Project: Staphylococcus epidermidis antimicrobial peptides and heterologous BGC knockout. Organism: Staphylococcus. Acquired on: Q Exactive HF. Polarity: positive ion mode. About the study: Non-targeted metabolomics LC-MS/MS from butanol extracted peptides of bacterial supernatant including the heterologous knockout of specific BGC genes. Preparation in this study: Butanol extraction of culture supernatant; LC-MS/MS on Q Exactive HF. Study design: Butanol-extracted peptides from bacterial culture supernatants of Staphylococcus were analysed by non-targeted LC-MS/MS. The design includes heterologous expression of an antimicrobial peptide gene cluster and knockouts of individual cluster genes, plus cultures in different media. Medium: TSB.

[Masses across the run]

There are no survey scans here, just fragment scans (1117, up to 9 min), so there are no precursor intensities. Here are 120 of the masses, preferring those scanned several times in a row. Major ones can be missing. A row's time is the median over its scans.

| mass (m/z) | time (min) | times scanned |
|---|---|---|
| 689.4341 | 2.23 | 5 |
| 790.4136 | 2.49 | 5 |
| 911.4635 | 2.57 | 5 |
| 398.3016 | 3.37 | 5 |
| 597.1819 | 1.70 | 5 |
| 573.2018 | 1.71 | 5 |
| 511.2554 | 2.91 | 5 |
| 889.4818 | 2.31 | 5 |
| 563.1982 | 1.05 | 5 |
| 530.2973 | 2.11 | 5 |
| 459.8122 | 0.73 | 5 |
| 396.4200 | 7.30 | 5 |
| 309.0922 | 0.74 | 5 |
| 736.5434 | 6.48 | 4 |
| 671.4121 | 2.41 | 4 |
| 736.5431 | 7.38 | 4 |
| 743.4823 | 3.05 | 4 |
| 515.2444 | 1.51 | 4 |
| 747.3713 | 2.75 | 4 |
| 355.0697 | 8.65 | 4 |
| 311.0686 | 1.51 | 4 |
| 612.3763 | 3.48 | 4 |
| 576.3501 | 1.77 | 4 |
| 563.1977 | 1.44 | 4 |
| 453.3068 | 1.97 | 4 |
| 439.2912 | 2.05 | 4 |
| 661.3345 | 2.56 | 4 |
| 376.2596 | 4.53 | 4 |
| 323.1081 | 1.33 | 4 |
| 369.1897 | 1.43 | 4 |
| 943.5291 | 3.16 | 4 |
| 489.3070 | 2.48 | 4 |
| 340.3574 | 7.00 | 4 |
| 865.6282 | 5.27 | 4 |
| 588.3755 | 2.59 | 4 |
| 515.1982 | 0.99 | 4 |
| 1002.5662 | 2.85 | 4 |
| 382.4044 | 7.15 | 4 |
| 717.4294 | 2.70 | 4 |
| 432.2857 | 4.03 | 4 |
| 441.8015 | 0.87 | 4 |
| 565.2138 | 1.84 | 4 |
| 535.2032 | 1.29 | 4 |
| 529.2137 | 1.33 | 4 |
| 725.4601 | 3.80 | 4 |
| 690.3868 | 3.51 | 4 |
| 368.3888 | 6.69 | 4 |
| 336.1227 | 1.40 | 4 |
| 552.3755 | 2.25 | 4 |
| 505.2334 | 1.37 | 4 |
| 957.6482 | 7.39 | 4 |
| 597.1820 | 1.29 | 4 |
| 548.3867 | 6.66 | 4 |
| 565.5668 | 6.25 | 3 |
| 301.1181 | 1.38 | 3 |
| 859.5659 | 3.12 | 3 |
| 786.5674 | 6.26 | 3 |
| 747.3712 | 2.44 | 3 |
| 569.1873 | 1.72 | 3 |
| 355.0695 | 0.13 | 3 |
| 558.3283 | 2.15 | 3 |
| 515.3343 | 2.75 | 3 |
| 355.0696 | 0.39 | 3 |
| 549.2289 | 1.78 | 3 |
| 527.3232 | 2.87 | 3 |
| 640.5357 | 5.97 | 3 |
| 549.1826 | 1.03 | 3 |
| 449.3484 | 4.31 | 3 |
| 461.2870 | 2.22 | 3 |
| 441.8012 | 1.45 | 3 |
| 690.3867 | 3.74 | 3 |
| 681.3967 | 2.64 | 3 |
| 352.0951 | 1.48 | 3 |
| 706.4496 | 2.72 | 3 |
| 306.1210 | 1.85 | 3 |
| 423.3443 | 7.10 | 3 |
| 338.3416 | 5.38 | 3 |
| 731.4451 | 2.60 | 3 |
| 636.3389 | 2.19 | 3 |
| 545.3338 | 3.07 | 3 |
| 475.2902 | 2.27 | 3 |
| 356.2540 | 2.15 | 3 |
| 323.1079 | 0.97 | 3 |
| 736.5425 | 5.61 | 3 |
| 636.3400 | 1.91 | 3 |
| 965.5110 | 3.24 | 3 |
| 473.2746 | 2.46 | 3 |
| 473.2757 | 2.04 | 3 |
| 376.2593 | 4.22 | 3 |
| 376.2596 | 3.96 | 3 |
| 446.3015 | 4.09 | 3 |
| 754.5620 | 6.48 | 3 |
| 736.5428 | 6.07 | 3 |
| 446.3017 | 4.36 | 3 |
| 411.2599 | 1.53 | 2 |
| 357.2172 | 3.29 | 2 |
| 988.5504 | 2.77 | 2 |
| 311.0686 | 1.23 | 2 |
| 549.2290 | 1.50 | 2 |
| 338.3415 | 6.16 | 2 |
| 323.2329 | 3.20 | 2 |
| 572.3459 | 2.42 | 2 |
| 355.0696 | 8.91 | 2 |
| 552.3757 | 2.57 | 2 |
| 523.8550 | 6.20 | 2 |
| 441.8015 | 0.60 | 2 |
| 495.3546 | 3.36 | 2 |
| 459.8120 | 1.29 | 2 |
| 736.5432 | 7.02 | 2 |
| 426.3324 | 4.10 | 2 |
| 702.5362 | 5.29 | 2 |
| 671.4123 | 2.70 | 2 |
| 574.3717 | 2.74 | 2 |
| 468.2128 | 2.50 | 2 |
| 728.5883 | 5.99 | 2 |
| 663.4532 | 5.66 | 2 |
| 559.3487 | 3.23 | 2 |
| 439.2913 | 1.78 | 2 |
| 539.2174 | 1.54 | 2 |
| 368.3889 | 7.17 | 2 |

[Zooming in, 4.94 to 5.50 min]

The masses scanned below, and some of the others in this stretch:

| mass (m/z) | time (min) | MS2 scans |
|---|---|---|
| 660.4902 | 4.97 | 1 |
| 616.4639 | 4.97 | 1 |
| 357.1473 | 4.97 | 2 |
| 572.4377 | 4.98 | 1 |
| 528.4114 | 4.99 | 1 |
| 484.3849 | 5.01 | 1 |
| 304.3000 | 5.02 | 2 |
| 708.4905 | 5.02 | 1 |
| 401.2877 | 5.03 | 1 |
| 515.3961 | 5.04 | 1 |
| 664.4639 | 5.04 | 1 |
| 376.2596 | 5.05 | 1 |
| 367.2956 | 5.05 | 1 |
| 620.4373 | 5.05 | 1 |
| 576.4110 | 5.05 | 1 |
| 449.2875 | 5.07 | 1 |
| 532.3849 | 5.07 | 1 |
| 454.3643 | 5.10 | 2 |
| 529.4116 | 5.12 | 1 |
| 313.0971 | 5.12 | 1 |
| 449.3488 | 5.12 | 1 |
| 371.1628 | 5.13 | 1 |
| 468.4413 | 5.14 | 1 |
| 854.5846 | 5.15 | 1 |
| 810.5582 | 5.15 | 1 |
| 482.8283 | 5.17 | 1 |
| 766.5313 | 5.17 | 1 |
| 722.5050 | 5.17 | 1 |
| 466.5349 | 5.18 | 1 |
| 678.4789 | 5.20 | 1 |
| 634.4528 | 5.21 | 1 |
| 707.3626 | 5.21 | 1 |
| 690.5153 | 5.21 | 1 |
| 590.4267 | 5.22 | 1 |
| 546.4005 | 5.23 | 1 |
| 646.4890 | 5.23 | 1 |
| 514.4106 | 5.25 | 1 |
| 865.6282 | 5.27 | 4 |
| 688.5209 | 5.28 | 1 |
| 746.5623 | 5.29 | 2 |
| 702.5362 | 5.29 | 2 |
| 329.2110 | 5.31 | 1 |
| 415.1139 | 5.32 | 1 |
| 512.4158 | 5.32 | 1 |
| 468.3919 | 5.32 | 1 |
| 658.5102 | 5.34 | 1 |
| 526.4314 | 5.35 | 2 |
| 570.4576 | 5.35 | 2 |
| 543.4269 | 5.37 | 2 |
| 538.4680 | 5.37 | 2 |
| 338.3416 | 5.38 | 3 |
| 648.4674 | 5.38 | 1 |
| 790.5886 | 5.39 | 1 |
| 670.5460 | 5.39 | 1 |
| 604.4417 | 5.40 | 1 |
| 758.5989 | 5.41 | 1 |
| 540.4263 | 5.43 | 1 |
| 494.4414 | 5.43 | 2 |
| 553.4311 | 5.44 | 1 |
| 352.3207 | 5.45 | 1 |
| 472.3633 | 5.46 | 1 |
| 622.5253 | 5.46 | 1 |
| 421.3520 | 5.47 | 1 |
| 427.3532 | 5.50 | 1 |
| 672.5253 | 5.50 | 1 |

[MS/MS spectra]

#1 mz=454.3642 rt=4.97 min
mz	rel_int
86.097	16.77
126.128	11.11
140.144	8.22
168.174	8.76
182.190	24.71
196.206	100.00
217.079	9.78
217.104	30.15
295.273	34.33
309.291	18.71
By mass alone: 140.144 C9H18N+, 126.128 C8H16N+, 86.097 C5H12N+. Commonly read as 86.097 (leucine or isoleucine immonium), though other structures fit.

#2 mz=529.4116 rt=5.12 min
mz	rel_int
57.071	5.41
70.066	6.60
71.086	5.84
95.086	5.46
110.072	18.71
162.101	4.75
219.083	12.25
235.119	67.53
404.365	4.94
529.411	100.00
By mass alone: 110.072 C5H8N3+, 95.086 C7H11+, 71.086 C5H11+, 70.066 C4H8N+. Commonly read as 110.072 (histidine immonium), though other structures fit.

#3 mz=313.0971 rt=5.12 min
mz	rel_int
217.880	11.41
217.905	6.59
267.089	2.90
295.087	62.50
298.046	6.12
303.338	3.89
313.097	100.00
Ion formula probably C20H13N2O2+. (p = 0.65).
Peak assignments: m/z 295.087 C20H11N2O+ (loss of H2O); m/z 313.097 precursor

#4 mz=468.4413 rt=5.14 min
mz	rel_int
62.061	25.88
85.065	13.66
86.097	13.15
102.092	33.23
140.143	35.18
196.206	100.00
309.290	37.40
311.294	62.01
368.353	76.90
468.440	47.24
Ion formula probably C29H58NO3+. (p = 0.79).
Peak assignments: m/z 62.061 C2H8NO+; m/z 85.065 C5H9O+; m/z 86.097 C5H12N+; m/z 102.092 C5H12NO+; m/z 140.143 C9H18N+; m/z 196.206 C13H26N+; m/z 368.353 C23H46NO2+ (loss of C6H12O); m/z 468.440 precursor
Structure candidates for C29H57NO3 [M+H]+, most likely first: CCCCCCCCCCCCCCCCCC(=O)OCCN1C(C)(C)CC(O)CC1(C)C: 0.39; not listed: 0.61

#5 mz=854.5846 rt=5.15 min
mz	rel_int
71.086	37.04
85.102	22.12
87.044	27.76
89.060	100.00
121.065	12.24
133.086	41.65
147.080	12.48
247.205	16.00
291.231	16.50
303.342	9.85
[M+NH4]+ of C43H80O15; a weak lead is CCCCCCCCCc1ccc(OCCOCCOCCOCCOCCOCCOCCOCCOCCOCCOCCOCCOCCOCCO)cc1 or something close to it. (p = 0.52).
Peak assignments: m/z 71.086 C5H11+; m/z 85.102 C6H13+; m/z 87.044 C4H7O2+; m/z 89.060 C4H9O2+; m/z 121.065 C8H9O+; m/z 133.086 C6H13O3+; m/z 147.080 C10H11O+
Structure candidates for C43H80O15 [M+NH4]+, most likely first: CCCCCCCCCc1ccc(OCCOCCOCCOCCOCCOCCOCCOCCOCCOCCOCCOCCOCCOCCO)cc1: 0.33; CCC(C)CCC(CC)c1ccc(OCCOCCOCCOCCOCCOCCOCCOCCOCCOCCOCCOCCOCCOCCO)cc1: 0.06; CCCCCCC(C)(C)c1ccc(OCCOCCOCCOCCOCCOCCOCCOCCOCCOCCOCCOCCOCCOCCO)cc1: 0.04; not listed: 0.57

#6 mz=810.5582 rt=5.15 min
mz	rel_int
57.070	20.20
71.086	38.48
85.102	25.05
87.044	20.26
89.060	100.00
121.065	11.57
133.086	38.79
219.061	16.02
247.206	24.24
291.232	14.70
C41H80NO14+; most likely C41H76O14 as [M+NH4]+. No structure assigned. (p = 0.92). Class: Phenol ethers.
Peak assignments: m/z 57.070 C4H9+; m/z 71.086 C5H11+; m/z 85.102 C6H13+; m/z 87.044 C4H7O2+; m/z 89.060 C4H9O2+; m/z 121.065 C8H9O+; m/z 133.086 C6H13O3+; m/z 247.206 C17H27O+; m/z 291.232 C19H31O2+
Structure candidates for C41H76O14 [M+NH4]+, most likely first: CCCCCCCCCc1ccc(OCCOCCOCCOCCOCCOCCOCCOCCOCCOCCOCCOCCOCCO)cc1: 0.46; CCCCCCC(C)(C)c1ccc(OCCOCCOCCOCCOCCOCCOCCOCCOCCOCCOCCOCCOCCO)cc1: 0.07; CCC(C)CCC(CC)c1ccc(OCCOCCOCCOCCOCCOCCOCCOCCOCCOCCOCCOCCOCCO)cc1: 0.05; CCCCCC(C)(CC)c1ccc(OCCOCCOCCOCCOCCOCCOCCOCCOCCOCCOCCOCCOCCO)cc1: 0.04; not listed: 0.38

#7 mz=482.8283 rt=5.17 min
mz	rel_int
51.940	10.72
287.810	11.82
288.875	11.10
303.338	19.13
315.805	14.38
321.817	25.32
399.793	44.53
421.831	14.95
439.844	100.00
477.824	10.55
Likely inorganic or metal-containing ion. (p = 0.80)

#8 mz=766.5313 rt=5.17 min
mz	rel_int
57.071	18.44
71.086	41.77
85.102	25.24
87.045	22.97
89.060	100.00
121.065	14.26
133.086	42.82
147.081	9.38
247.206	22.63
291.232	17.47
[M+NH4]+ of C39H72O13; a weak lead is CCCCCCCCCc1ccc(OCCOCCOCCOCCOCCOCCOCCOCCOCCOCCOCCOCCO)cc1 or something close to it. (p = 0.53).
Peak assignments: m/z 57.071 C4H9+; m/z 71.086 C5H11+; m/z 85.102 C6H13+; m/z 87.045 C4H7O2+; m/z 89.060 C4H9O2+; m/z 121.065 C8H9O+; m/z 133.086 C6H13O3+; m/z 147.081 C10H11O+; m/z 247.206 C17H27O+; m/z 291.232 C19H31O2+
Structure candidates for C39H72O13 [M+NH4]+, most likely first: CCCCCCCCCc1ccc(OCCOCCOCCOCCOCCOCCOCCOCCOCCOCCOCCOCCO)cc1: 0.34; CCCCCCC(C)(C)c1ccc(OCCOCCOCCOCCOCCOCCOCCOCCOCCOCCOCCOCCO)cc1: 0.10; CCC(C)CCC(CC)c1ccc(OCCOCCOCCOCCOCCOCCOCCOCCOCCOCCOCCOCCO)cc1: 0.06; CCCCC(CCCC)c1ccc(OCCOCCOCCOCCOCCOCCOCCOCCOCCOCCOCCOCCO)cc1: 0.03; not listed: 0.47

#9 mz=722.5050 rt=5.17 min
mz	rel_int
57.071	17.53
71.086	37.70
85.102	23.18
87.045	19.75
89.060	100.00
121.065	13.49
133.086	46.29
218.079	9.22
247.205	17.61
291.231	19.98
[M+NH4]+ of C37H68O12; a weak lead is CCCCCCCCCc1ccc(OCCOCCOCCOCCOCCOCCOCCOCCOCCOCCOCCO)cc1 or something close to it. (p = 0.53).
Peak assignments: m/z 57.071 C4H9+; m/z 71.086 C5H11+; m/z 85.102 C6H13+; m/z 87.045 C4H7O2+; m/z 89.060 C4H9O2+; m/z 121.065 C8H9O+; m/z 133.086 C6H13O3+
Structure candidates for C37H68O12 [M+NH4]+, most likely first: CCCCCCCCCc1ccc(OCCOCCOCCOCCOCCOCCOCCOCCOCCOCCOCCO)cc1: 0.37; CCCCCCC(C)(C)c1ccc(OCCOCCOCCOCCOCCOCCOCCOCCOCCOCCOCCO)cc1: 0.11; CCC(C)CCC(CC)c1ccc(OCCOCCOCCOCCOCCOCCOCCOCCOCCOCCOCCO)cc1: 0.06; not listed: 0.46

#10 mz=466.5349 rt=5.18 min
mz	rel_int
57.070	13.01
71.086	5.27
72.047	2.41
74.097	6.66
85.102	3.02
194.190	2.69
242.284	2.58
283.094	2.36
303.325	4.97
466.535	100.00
Ion formula C32H68N+; adduct and structure open. (p = 1.00).
Peak assignments: m/z 57.070 C4H9+; m/z 71.086 C5H11+; m/z 74.097 C4H12N+; m/z 85.102 C6H13+; m/z 466.535 precursor

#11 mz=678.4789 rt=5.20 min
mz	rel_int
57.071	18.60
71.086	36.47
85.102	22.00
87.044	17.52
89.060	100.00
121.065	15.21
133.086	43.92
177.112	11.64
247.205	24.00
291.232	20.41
C35H68NO11+; most likely C35H64O11 as [M+NH4]+. No structure assigned. (p = 0.99). Class: Phenol ethers.
Peak assignments: m/z 57.071 C4H9+; m/z 71.086 C5H11+; m/z 85.102 C6H13+; m/z 87.044 C4H7O2+; m/z 89.060 C4H9O2+; m/z 121.065 C8H9O+; m/z 133.086 C6H13O3+; m/z 177.112 C8H17O4+; m/z 291.232 C19H31O2+
Structure candidates for C35H64O11 [M+NH4]+, most likely first: CCCCCCCCCc1ccc(OCCOCCOCCOCCOCCOCCOCCOCCOCCOCCO)cc1: 0.29; CCCCCCC(C)(C)c1ccc(OCCOCCOCCOCCOCCOCCOCCOCCOCCOCCO)cc1: 0.14; CC(C)C(C)CC(C)(C)c1ccc(OCCOCCOCCOCCOCCOCCOCCOCCOCCOCCO)cc1: 0.06; CC(C)CCCCCCc1ccc(OCCOCCOCCOCCOCCOCCOCCOCCOCCOCCO)cc1: 0.03; not listed: 0.48

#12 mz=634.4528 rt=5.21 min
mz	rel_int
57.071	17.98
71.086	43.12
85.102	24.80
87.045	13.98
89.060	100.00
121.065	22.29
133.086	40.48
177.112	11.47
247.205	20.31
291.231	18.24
Nonoxynol-9, C33H60O10, [M+NH4]+, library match (level 2). SMILES C(COCCOCCOCCOCCOCCOCCOc1ccc(CCCCCCCCC)cc1)OCCOCCO.
Peak assignments: m/z 57.071 C4H9+; m/z 71.086 C5H11+; m/z 85.102 C6H13+; m/z 87.045 C4H7O2+; m/z 89.060 C4H9O2+; m/z 121.065 C8H9O+; m/z 133.086 C6H13O3+; m/z 177.112 C8H17O4+; m/z 247.205 C17H27O+

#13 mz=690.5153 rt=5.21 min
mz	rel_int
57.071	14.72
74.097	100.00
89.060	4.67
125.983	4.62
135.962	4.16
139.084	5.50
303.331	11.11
Ion formula probably C34H74NO12+. The selected precursor is its M+2 isotope peak. (p = 0.51)

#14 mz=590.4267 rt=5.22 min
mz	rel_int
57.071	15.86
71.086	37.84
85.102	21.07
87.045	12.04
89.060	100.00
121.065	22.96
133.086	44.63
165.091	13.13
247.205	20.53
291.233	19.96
[M+NH4]+ of C31H56O9; a weak lead is CCCCCCCCCc1ccc(OCCOCCOCCOCCOCCOCCOCCOCCO)cc1 or something close to it. (p = 0.53).
Peak assignments: m/z 57.071 C4H9+; m/z 71.086 C5H11+; m/z 85.102 C6H13+; m/z 87.045 C4H7O2+; m/z 121.065 C8H9O+; m/z 165.091 C10H13O2+; m/z 247.205 C17H27O+; m/z 291.233 C19H31O2+
Structure candidates for C31H56O9 [M+NH4]+, most likely first: CCCCCCCCCc1ccc(OCCOCCOCCOCCOCCOCCOCCOCCO)cc1: 0.42; CCCCCCC(C)(C)c1ccc(OCCOCCOCCOCCOCCOCCOCCOCCO)cc1: 0.07; CCC(C)CCC(CC)c1ccc(OCCOCCOCCOCCOCCOCCOCCOCCO)cc1: 0.03; not listed: 0.48

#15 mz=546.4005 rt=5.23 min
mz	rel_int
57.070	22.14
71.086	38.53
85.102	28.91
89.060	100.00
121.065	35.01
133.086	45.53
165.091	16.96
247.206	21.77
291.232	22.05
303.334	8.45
C29H56NO8+; most likely C29H52O8 as [M+NH4]+. No structure assigned. (p = 0.98). Class: Phenol ethers.
Peak assignments: m/z 57.070 C4H9+; m/z 71.086 C5H11+; m/z 85.102 C6H13+; m/z 121.065 C8H9O+; m/z 165.091 C10H13O2+; m/z 247.206 C17H27O+; m/z 291.232 C19H31O2+
Structure candidates for C29H52O8 [M+NH4]+, most likely first: CCCCCCCCCc1ccc(OCCOCCOCCOCCOCCOCCOCCO)cc1: 0.49; CCCCCCC(C)(C)c1ccc(OCCOCCOCCOCCOCCOCCOCCO)cc1: 0.06; CCC(C)CCC(CC)c1ccc(OCCOCCOCCOCCOCCOCCOCCO)cc1: 0.05; CC(C)CCCCCCc1ccc(OCCOCCOCCOCCOCCOCCOCCO)cc1: 0.03; not listed: 0.37

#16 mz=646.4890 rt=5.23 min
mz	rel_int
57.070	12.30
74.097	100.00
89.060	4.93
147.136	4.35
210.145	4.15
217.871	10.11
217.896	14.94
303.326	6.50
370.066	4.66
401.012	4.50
Ion formula probably C32H70NO11+. The selected precursor is its M+2 isotope peak. (p = 0.69)

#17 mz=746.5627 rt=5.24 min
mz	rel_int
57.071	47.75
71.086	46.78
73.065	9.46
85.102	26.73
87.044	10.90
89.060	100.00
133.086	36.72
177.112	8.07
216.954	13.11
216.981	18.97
C37H80NO13+; most likely C37H76O13 as [M+NH4]+. No structure assigned. (p = 0.95).
Peak assignments: m/z 57.071 C4H9+; m/z 71.086 C5H11+; m/z 73.065 C4H9O+; m/z 85.102 C6H13+; m/z 87.044 C4H7O2+; m/z 89.060 C4H9O2+; m/z 133.086 C6H13O3+; m/z 177.112 C8H17O4+

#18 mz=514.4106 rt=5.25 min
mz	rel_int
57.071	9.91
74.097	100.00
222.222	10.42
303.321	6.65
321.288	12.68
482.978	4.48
Ranked ion formulas (unconfirmed): C29H56NO6+, score 0.47. By mass alone: 74.097 C4H12N+.

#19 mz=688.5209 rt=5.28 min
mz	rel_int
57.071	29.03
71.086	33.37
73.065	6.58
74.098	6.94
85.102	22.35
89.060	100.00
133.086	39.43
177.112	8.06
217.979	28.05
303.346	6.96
[M+NH4]+ of C34H70O12; a weak lead is CCCCCCCCCCCCOCCOCCOCCOCCOCCOCCOCCOCCOCCOCCOCCO or something close to it. (p = 0.54).
Peak assignments: m/z 57.071 C4H9+; m/z 71.086 C5H11+; m/z 73.065 C4H9O+; m/z 85.102 C6H13+; m/z 89.060 C4H9O2+; m/z 133.086 C6H13O3+; m/z 177.112 C8H17O4+

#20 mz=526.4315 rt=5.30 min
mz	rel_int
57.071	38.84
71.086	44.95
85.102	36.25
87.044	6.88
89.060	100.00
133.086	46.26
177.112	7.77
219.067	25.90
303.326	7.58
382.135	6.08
[M+NH4]+ of C27H56O8; a weak lead is CCCCCCCCCCCCCOCCOCCOCCOCCOCCOCCOCCO or something close to it. (p = 0.68). Class: Organooxygen compounds.
Peak assignments: m/z 57.071 C4H9+; m/z 71.086 C5H11+; m/z 85.102 C6H13+; m/z 87.044 C4H7O2+

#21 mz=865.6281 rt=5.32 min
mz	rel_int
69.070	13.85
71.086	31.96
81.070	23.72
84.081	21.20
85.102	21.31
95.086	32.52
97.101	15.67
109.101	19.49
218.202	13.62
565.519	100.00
Ion formula probably C42H90NO16+. The selected precursor is its M+1 isotope peak. (p = 0.64)

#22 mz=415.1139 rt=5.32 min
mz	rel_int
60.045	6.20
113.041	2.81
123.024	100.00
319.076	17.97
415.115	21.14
C26H17F2O3+; most likely C26H16F2O3 as [M+H]+. No structure assigned. This scan alone may not settle the call. (p = 0.78).
Structure candidates for C26H16F2O3 [M+H]+, most likely first: O=C(c1ccc(F)cc1)c1ccc(Oc2ccc(C(=O)c3ccc(F)cc3)cc2)cc1: 0.33; O=C(c1ccc(Oc2ccc(C(=O)c3ccccc3F)cc2)cc1)c1ccccc1F: 0.05; O=C(c1ccc(Oc2ccc(C(=O)c3cccc(F)c3)cc2)cc1)c1cccc(F)c1: 0.05; not listed: 0.57

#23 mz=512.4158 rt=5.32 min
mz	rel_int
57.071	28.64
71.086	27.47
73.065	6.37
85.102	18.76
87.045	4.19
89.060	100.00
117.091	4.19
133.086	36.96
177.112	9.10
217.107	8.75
[M+NH4]+ of C26H54O8; a weak lead is Dodecylheptaglycol, CCCCCCCCCCCCOCCOCCOCCOCCOCCOCCOCCO or something close to it. (p = 0.53).
Peak assignments: m/z 57.071 C4H9+; m/z 71.086 C5H11+; m/z 73.065 C4H9O+; m/z 85.102 C6H13+; m/z 87.045 C4H7O2+; m/z 89.060 C4H9O2+; m/z 117.091 C6H13O2+; m/z 133.086 C6H13O3+; m/z 217.107 C10H17O5+

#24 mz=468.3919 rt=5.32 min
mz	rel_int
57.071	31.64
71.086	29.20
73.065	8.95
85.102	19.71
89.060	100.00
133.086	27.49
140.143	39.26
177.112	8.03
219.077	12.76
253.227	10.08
By mass alone: 140.143 C9H18N+, 133.086 C6H13O3+, 89.060 C4H9O2+, 85.102 C6H13+, 73.065 C4H9O+, 71.086 C5H11+. Commonly read as 133.086 (polyethylene glycol unit), 89.060 (polyethylene glycol unit), though other structures fit.

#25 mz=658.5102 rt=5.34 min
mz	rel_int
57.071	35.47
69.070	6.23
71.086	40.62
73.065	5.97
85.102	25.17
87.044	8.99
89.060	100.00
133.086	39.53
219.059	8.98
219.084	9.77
[M+NH4]+ of C33H68O11; a weak lead is C13-Alcohol-10-ethoxylate, CCCCCCCCCCCCCOCCOCCOCCOCCOCCOCCOCCOCCOCCOCCO or something close to it. (p = 0.52). Class: Organooxygen compounds.
Peak assignments: m/z 57.071 C4H9+; m/z 69.070 C5H9+; m/z 71.086 C5H11+; m/z 73.065 C4H9O+; m/z 85.102 C6H13+; m/z 87.044 C4H7O2+; m/z 89.060 C4H9O2+; m/z 133.086 C6H13O3+
Structure candidates for C33H68O11 [M+NH4]+, most likely first: C13-Alcohol-10-ethoxylate, CCCCCCCCCCCCCOCCOCCOCCOCCOCCOCCOCCOCCOCCOCCO: 0.38; CC(C)CCCCCCCCCCOCCOCCOCCOCCOCCOCCOCCOCCOCCOCCO: 0.04; not listed: 0.58

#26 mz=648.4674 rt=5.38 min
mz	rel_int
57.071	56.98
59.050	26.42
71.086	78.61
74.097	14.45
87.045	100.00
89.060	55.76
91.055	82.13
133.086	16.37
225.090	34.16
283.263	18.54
C34H66NO10+; most likely C34H62O10 as [M+NH4]+. No structure assigned. This scan alone may not settle the call. (p = 0.85).
Peak assignments: m/z 57.071 C4H9+; m/z 59.050 C3H7O+; m/z 71.086 C5H11+; m/z 87.045 C4H7O2+; m/z 91.055 C7H7+; m/z 283.263 C18H35O2+
Structure candidates for C34H62O10 [M+NH4]+, most likely first: CCCCCCCCCCc1ccc(OCCOCCOCCOCCOCCOCCOCCOCCOCCO)cc1 (in silico): 0.12; not listed: 0.88

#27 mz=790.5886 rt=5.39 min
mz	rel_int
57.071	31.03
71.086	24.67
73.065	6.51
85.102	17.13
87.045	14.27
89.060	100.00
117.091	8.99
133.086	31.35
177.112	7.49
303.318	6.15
C39H84NO14+; most likely C39H80O14 as [M+NH4]+. No structure assigned. (p = 0.88). Class: Organooxygen compounds.
Peak assignments: m/z 57.071 C4H9+; m/z 71.086 C5H11+; m/z 73.065 C4H9O+; m/z 85.102 C6H13+; m/z 87.045 C4H7O2+; m/z 89.060 C4H9O2+; m/z 117.091 C6H13O2+; m/z 133.086 C6H13O3+; m/z 177.112 C8H17O4+
Structure candidates for C39H80O14 [M+NH4]+, most likely first: CCCCCCCCCCCCCOCCOCCOCCOCCOCCOCCOCCOCCOCCOCCOCCOCCOCCO: 0.26; CC(C)CCCCCCCCCCOCCOCCOCCOCCOCCOCCOCCOCCOCCOCCOCCOCCOCCO: 0.05; not listed: 0.69

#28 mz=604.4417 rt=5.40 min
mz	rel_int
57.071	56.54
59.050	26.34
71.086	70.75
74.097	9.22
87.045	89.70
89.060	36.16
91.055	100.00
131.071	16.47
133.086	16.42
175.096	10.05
C32H62NO9+; most likely C32H58O9 as [M+NH4]+. No structure assigned. This scan alone may not settle the call. (p = 0.86).
Peak assignments: m/z 57.071 C4H9+; m/z 59.050 C3H7O+; m/z 71.086 C5H11+; m/z 87.045 C4H7O2+; m/z 91.055 C7H7+; m/z 131.071 C6H11O3+; m/z 175.096 C8H15O4+
Structure candidates for C32H58O9 [M+NH4]+, most likely first: CCCCCCCCCCc1ccc(OCCOCCOCCOCCOCCOCCOCCOCCO)cc1 (in silico): 0.12; not listed: 0.88

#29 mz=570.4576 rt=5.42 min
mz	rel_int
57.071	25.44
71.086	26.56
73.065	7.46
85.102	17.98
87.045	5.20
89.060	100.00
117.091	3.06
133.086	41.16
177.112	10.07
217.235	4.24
[M+NH4]+ of C29H60O9; a weak lead is CCCCCCCCCCCCCOCCOCCOCCOCCOCCOCCOCCOCCO or something close to it. (p = 0.52).
Peak assignments: m/z 57.071 C4H9+; m/z 71.086 C5H11+; m/z 73.065 C4H9O+; m/z 85.102 C6H13+; m/z 87.045 C4H7O2+; m/z 89.060 C4H9O2+; m/z 133.086 C6H13O3+; m/z 177.112 C8H17O4+
Structure candidates for C29H60O9 [M+NH4]+, most likely first: CCCCCCCCCCCCCOCCOCCOCCOCCOCCOCCOCCOCCO: 0.41; CC(C)CCCCCCCCCCOCCOCCOCCOCCOCCOCCOCCOCCO: 0.10; not listed: 0.49

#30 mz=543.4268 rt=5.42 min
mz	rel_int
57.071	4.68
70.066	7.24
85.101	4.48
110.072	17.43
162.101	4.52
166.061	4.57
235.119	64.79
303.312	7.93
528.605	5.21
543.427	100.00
Ion formula probably C32H55N4O3+. (p = 0.69).
Peak assignments: m/z 57.071 C4H9+; m/z 70.066 C4H8N+; m/z 85.101 C6H13+; m/z 110.072 C5H8N3+; m/z 166.061 C7H8N3O2+; m/z 235.119 C11H15N4O2+; m/z 303.312 C16H39N4O+; m/z 543.427 precursor

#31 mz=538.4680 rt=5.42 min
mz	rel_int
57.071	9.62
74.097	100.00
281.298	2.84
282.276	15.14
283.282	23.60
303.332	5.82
By mass alone: 74.097 C4H12N+, 57.071 C4H9+.

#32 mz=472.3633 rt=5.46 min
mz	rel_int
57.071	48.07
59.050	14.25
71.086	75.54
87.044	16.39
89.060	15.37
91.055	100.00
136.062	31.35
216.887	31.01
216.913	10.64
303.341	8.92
Ion formula probably C26H50NO6+. (p = 0.73).
Peak assignments: m/z 57.071 C4H9+; m/z 59.050 C3H7O+; m/z 71.086 C5H11+; m/z 87.044 C4H7O2+; m/z 91.055 C7H7+

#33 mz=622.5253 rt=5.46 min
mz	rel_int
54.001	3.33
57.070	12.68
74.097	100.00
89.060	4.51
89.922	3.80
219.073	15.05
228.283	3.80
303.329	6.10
Ranked ion formulas (unconfirmed): C34H72NO8+, score 0.69. By mass alone: 74.097 C4H12N+, 57.070 C4H9+.

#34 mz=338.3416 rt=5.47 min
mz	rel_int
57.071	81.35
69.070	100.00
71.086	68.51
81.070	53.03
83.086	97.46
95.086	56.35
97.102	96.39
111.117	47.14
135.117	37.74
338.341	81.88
C22H44NO+; most likely C22H43NO as [M+H]+. No structure assigned. (p = 0.94). Class: Fatty Acyls.
Peak assignments: m/z 57.071 C4H9+; m/z 69.070 C5H9+; m/z 71.086 C5H11+; m/z 81.070 C6H9+; m/z 83.086 C6H11+; m/z 95.086 C7H11+; m/z 97.102 C7H13+; m/z 111.117 C8H15+; m/z 135.117 C10H15+; m/z 338.341 precursor

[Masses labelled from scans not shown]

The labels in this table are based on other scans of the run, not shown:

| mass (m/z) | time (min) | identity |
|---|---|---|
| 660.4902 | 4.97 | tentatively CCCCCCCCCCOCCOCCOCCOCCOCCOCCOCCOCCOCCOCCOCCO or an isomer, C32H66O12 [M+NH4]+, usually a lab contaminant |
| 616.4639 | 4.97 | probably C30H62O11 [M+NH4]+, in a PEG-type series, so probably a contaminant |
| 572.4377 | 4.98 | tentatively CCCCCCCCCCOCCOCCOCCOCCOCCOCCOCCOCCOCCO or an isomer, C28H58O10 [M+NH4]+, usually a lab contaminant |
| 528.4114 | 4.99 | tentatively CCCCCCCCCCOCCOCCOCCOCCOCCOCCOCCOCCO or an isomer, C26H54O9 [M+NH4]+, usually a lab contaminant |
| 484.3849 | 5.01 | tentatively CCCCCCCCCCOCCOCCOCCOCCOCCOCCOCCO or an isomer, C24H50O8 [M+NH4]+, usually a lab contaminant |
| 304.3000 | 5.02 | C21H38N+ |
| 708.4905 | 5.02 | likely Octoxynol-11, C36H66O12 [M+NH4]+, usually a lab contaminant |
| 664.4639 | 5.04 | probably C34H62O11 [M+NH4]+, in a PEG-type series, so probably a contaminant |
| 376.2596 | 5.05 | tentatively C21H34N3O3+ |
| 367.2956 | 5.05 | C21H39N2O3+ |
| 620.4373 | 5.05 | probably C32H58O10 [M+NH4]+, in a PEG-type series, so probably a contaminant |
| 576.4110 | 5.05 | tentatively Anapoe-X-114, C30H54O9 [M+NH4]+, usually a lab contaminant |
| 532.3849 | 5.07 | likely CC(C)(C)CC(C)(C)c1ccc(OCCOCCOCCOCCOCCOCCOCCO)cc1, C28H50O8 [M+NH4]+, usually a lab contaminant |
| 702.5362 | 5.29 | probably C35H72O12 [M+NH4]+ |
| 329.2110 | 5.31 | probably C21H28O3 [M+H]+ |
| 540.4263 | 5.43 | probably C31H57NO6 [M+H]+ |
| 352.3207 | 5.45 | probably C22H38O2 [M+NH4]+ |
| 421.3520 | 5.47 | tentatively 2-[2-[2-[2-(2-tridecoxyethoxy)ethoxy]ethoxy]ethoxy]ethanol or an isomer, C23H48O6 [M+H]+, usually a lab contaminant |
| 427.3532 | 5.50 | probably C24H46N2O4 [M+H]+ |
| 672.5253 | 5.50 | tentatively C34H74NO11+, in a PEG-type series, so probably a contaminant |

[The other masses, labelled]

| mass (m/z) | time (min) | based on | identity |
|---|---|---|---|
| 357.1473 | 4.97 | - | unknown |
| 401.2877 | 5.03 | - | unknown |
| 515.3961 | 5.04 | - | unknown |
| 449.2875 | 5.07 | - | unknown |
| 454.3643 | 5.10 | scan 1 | unknown |
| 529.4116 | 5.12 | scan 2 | unknown |
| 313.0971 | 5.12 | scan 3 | tentatively C20H13N2O2+ |
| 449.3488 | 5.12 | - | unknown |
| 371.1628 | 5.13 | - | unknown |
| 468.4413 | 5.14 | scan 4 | tentatively C29H58NO3+ |
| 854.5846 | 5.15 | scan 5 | tentatively CCCCCCCCCc1ccc(OCCOCCOCCOCCOCCOCCOCCOCCOCCOCCOCCOCCOCCOCCO)cc1 or an isomer, C43H80O15 [M+NH4]+, usually a lab contaminant |
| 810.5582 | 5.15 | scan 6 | probably C41H76O14 [M+NH4]+, in a PEG-type series, so probably a contaminant |
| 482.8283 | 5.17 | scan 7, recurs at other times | probably an inorganic or metal-containing ion (perhaps background, or a peak's tail) |
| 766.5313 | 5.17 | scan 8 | tentatively CCCCCCCCCc1ccc(OCCOCCOCCOCCOCCOCCOCCOCCOCCOCCOCCOCCO)cc1 or an isomer, C39H72O13 [M+NH4]+, usually a lab contaminant |
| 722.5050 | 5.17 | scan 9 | tentatively CCCCCCCCCc1ccc(OCCOCCOCCOCCOCCOCCOCCOCCOCCOCCOCCO)cc1 or an isomer, C37H68O12 [M+NH4]+, usually a lab contaminant |
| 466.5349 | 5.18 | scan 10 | C32H68N+ |
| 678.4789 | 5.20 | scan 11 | probably C35H64O11 [M+NH4]+, in a PEG-type series, so probably a contaminant |
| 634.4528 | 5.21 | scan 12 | putatively Nonoxynol-9, C33H60O10 [M+NH4]+, usually a lab contaminant |
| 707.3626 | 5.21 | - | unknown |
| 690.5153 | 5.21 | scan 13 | perhaps an isotope peak of C34H74NO12+ |
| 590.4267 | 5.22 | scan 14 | tentatively CCCCCCCCCc1ccc(OCCOCCOCCOCCOCCOCCOCCOCCO)cc1 or an isomer, C31H56O9 [M+NH4]+, usually a lab contaminant |
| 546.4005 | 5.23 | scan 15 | probably C29H52O8 [M+NH4]+, in a PEG-type series, so probably a contaminant |
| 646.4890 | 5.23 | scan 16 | perhaps an isotope peak of C32H70NO11+ |
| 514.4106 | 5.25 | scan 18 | unknown |
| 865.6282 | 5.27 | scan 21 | perhaps an isotope peak of C42H90NO16+ |
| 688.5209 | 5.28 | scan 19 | tentatively CCCCCCCCCCCCOCCOCCOCCOCCOCCOCCOCCOCCOCCOCCOCCO or an isomer, C34H70O12 [M+NH4]+, usually a lab contaminant |
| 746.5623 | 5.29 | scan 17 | probably C37H76O13 [M+NH4]+ |
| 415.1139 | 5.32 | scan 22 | probably C26H16F2O3 [M+H]+ |
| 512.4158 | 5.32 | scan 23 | tentatively Dodecylheptaglycol or an isomer, C26H54O8 [M+NH4]+, usually a lab contaminant |
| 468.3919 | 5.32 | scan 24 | unknown |
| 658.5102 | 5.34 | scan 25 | tentatively C13-Alcohol-10-ethoxylate or an isomer, C33H68O11 [M+NH4]+, usually a lab contaminant |
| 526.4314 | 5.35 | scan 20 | tentatively CCCCCCCCCCCCCOCCOCCOCCOCCOCCOCCOCCO or an isomer, C27H56O8 [M+NH4]+, usually a lab contaminant |
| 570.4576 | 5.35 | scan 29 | tentatively CCCCCCCCCCCCCOCCOCCOCCOCCOCCOCCOCCOCCO or an isomer, C29H60O9 [M+NH4]+, usually a lab contaminant |
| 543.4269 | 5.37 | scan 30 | tentatively C32H55N4O3+ |
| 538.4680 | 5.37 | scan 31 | unknown |
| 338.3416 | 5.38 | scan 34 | probably C22H43NO [M+H]+ |
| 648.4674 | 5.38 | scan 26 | probably C34H62O10 [M+NH4]+ |
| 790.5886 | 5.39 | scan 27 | probably C39H80O14 [M+NH4]+ |
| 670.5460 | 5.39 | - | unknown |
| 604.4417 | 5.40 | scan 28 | probably C32H58O9 [M+NH4]+ |
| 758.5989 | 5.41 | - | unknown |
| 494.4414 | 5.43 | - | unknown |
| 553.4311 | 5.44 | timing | probably [M+H]+ of the molecule that gives 570.4576 (tentatively CCCCCCCCCCCCCOCCOCCOCCOCCOCCOCCOCCOCCO or an isomer), usually a lab contaminant |
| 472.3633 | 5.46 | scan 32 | tentatively C26H50NO6+ |
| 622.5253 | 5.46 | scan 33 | unknown |

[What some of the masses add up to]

- At 5.35 min, 2 masses probably come from one molecule, tentatively CCCCCCCCCCCCCOCCOCCOCCOCCOCCOCCOCCOCCO or an isomer (C29H60O9), usually a lab contaminant: 570.4576 [M+NH4]+ and 553.4311 [M+H]+.